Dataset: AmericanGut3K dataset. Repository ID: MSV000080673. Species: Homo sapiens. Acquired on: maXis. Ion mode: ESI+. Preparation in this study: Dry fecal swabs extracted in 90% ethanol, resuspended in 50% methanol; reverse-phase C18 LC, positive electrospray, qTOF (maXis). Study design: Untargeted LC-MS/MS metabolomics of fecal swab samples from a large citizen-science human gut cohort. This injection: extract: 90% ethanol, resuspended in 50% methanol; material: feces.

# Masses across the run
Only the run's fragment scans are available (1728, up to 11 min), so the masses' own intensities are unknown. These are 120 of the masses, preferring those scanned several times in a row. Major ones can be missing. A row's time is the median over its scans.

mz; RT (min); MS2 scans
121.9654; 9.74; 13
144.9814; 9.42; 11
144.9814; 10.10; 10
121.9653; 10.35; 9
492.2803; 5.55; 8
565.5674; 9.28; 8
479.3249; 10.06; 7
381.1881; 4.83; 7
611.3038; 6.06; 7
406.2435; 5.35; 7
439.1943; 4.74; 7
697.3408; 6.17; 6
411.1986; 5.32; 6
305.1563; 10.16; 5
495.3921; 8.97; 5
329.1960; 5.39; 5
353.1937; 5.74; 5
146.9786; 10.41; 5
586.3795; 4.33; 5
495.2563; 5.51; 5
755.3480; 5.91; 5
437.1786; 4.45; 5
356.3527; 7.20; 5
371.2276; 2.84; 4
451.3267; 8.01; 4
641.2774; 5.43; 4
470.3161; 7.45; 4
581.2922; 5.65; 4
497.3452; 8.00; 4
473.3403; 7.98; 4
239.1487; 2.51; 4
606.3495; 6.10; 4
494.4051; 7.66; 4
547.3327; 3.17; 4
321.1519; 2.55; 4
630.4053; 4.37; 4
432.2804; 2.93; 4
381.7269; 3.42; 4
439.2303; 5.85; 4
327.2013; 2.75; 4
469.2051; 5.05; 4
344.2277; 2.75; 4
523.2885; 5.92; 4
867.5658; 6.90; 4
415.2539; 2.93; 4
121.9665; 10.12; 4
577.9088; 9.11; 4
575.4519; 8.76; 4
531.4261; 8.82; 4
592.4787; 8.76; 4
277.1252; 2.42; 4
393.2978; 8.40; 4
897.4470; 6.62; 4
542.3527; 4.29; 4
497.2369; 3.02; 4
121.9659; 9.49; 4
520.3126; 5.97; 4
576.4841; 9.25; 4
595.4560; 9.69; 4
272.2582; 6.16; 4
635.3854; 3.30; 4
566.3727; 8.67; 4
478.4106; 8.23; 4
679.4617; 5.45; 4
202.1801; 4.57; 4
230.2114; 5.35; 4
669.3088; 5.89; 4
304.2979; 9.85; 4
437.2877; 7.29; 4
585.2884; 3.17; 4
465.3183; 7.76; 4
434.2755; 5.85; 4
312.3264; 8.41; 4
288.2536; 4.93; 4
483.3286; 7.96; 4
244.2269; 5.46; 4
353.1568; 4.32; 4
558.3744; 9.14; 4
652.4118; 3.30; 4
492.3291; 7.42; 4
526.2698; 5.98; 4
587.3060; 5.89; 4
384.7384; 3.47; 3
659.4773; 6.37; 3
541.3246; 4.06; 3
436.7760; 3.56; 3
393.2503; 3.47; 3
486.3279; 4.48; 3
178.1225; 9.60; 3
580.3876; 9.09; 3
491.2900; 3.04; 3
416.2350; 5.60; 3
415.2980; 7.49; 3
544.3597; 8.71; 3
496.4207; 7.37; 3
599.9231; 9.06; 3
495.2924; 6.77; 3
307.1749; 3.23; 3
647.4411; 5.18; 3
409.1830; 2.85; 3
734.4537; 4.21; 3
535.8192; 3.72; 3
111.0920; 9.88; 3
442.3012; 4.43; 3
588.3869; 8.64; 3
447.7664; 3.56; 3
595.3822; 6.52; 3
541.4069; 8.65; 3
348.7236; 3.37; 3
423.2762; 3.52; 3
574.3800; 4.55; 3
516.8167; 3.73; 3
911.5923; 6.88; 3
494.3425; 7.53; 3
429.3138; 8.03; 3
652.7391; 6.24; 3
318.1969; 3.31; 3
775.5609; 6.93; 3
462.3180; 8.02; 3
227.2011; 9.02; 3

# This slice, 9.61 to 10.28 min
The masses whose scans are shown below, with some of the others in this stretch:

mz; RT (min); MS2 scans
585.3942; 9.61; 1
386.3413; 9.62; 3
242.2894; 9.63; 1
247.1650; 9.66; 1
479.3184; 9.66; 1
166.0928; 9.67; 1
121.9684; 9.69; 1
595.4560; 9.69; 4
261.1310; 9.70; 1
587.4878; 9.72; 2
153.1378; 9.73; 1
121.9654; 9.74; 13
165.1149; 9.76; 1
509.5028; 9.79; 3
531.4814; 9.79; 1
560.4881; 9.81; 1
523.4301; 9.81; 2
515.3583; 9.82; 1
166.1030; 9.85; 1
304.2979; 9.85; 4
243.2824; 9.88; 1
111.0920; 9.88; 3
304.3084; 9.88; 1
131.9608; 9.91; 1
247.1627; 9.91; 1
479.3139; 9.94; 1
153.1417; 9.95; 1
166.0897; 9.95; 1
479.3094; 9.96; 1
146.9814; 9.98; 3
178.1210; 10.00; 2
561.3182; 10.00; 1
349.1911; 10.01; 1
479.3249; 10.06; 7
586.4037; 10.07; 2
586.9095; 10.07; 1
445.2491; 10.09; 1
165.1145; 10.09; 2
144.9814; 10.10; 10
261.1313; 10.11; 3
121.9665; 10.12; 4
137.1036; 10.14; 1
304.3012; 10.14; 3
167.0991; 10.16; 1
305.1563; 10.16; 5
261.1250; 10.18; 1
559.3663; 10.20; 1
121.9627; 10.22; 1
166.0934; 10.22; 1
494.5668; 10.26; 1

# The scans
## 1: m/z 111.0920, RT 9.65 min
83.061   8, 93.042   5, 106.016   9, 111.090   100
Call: Composition C6H11N2+; not identified further. A better scan would help confirm this.

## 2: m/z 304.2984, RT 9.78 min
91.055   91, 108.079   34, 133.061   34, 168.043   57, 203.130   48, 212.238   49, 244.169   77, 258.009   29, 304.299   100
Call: Tentative composition C21H38N+. A better scan would help confirm this.

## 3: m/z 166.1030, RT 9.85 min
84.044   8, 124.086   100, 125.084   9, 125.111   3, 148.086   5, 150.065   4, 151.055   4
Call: Formula: undetermined. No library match.

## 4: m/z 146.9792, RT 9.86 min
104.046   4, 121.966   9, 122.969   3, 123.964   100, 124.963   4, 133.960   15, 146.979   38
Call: Likely inorganic or metal-containing ion. Estimated probability 0.80.

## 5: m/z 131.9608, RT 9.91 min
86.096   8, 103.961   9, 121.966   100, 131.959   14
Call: Likely inorganic or metal-containing ion. Estimated probability 0.80.

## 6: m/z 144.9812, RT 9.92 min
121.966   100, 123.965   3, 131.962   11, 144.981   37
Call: Likely inorganic or metal-containing ion. Estimated probability 0.80.

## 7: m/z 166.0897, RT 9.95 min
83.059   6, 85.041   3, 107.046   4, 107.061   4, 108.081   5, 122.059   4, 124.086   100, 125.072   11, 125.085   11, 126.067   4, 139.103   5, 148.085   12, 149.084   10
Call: Formula: undetermined. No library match.

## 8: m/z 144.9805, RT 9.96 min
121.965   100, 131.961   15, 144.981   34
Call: Likely inorganic or metal-containing ion. Estimated probability 0.80.

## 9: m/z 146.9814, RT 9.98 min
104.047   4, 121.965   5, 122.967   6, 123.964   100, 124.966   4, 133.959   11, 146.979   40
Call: Likely inorganic or metal-containing ion. Estimated probability 0.80.

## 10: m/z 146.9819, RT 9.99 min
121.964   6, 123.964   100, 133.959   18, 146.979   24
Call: Likely inorganic or metal-containing ion. Estimated probability 0.80.

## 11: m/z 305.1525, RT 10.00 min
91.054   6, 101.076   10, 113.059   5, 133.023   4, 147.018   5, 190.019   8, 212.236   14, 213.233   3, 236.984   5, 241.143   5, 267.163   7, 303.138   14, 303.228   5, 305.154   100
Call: Tentative composition C16H22ClN4+. A better scan would help confirm this.

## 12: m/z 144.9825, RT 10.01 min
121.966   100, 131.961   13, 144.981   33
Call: Likely inorganic or metal-containing ion. Estimated probability 0.80.

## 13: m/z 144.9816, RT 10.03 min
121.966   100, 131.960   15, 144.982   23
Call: Likely inorganic or metal-containing ion. Estimated probability 0.80.

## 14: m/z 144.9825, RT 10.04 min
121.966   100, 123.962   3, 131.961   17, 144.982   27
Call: Likely inorganic or metal-containing ion. Estimated probability 0.80.

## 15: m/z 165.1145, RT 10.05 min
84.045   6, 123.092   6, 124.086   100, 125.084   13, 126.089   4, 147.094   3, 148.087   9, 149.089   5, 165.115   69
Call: Formula candidates: C8H13N4+, score 0.81. Under C8H13N4+: peaks explained: 148.087 C8H10N3+, 124.086 C6H10N3+, 123.092 C7H11N2+. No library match.

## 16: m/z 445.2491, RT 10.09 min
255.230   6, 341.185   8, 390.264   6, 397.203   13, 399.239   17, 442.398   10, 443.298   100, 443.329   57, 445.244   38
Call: Tentative composition C28H33N2O3+. A better scan would help confirm this. Much of the strong signal is not assigned to this ion.

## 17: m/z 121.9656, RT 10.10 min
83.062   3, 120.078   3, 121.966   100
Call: Likely inorganic or metal-containing ion. A better scan would help confirm this. Estimated probability 0.66.

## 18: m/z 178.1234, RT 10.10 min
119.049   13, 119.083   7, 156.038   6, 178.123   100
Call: Composition C11H16NO+; not identified further. A better scan would help confirm this. Estimated probability 0.95.
Fragment ions:
  m/z 178.123 C11H16NO+ (precursor)
  m/z 119.049 C8H7O+ (C3H9N lost)

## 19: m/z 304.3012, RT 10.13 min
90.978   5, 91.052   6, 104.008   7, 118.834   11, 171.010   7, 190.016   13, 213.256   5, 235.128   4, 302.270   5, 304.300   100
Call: Tentative composition C21H38N+. A better scan would help confirm this.

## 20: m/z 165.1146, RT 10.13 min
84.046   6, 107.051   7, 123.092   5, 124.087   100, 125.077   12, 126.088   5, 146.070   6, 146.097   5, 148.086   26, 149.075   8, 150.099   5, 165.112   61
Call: Tentative composition C8H13N4+. A better scan would help confirm this. Estimated probability 0.63.
Fragment ions:
  m/z 165.112 C8H13N4+ (precursor)
  m/z 148.086 C8H10N3+ (NH3 lost)
  m/z 124.087 C6H10N3+ (C2H3N lost)
  m/z 123.092 C7H11N2+ (CH2N2 lost)

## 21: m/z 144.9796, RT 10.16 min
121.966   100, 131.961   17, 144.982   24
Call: Likely inorganic or metal-containing ion. A better scan would help confirm this. Estimated probability 0.60.

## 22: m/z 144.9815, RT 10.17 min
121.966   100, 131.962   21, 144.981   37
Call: Likely inorganic or metal-containing ion. Estimated probability 0.80.

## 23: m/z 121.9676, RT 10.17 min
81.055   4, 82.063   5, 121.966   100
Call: Likely inorganic or metal-containing ion. A better scan would help confirm this. Estimated probability 0.69.

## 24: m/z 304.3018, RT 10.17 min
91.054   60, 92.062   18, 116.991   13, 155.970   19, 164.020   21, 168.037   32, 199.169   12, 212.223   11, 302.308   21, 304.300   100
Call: Tentative composition C21H38N+. A better scan would help confirm this.

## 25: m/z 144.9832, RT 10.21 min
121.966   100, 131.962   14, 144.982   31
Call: Tentative composition C5H2N2NaS+. The call may need more than this one scan. Much of the strong signal is not assigned to this ion.

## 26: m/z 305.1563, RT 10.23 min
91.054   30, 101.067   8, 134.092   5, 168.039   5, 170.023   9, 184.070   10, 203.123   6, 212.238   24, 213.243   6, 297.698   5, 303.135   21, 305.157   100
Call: Small ions: 168.039 C6H6N3O3+, 91.054 C7H7+. Possible markers: 91.054 (benzyl or tropylium). Formula: undetermined. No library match.

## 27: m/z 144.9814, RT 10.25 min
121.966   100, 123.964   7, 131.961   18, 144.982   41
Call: Likely inorganic or metal-containing ion. Estimated probability 0.80.

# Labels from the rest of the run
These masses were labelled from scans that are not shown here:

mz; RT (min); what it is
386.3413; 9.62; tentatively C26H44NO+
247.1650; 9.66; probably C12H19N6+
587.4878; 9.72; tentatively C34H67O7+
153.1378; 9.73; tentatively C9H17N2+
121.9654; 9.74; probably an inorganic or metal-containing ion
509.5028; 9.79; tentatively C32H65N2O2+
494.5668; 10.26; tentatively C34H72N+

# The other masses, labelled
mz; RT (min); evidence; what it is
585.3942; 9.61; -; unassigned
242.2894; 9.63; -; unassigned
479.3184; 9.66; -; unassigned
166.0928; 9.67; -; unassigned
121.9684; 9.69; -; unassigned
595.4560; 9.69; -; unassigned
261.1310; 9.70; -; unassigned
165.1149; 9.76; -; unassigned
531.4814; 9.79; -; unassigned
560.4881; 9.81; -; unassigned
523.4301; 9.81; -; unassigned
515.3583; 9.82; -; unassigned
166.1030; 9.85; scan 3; unassigned
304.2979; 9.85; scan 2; tentatively C21H38N+
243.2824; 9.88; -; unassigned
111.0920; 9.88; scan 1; probably C6H11N2+
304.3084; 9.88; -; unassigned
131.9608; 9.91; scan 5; probably an inorganic or metal-containing ion
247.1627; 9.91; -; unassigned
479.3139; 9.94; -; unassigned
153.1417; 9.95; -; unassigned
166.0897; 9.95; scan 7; unassigned
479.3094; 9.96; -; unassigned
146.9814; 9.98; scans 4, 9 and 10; probably an inorganic or metal-containing ion
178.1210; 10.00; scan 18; probably C11H16NO+
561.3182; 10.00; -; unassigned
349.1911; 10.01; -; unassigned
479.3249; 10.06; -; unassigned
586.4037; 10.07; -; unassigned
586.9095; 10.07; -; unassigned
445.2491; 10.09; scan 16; tentatively C28H33N2O3+ (the spectrum may be mixed)
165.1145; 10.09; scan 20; tentatively C8H13N4+
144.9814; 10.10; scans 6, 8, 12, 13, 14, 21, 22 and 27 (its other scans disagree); probably an inorganic or metal-containing ion
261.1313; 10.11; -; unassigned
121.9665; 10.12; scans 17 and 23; probably an inorganic or metal-containing ion
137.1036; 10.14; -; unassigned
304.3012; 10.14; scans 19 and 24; tentatively C21H38N+
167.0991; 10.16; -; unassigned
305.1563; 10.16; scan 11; tentatively C16H22ClN4+
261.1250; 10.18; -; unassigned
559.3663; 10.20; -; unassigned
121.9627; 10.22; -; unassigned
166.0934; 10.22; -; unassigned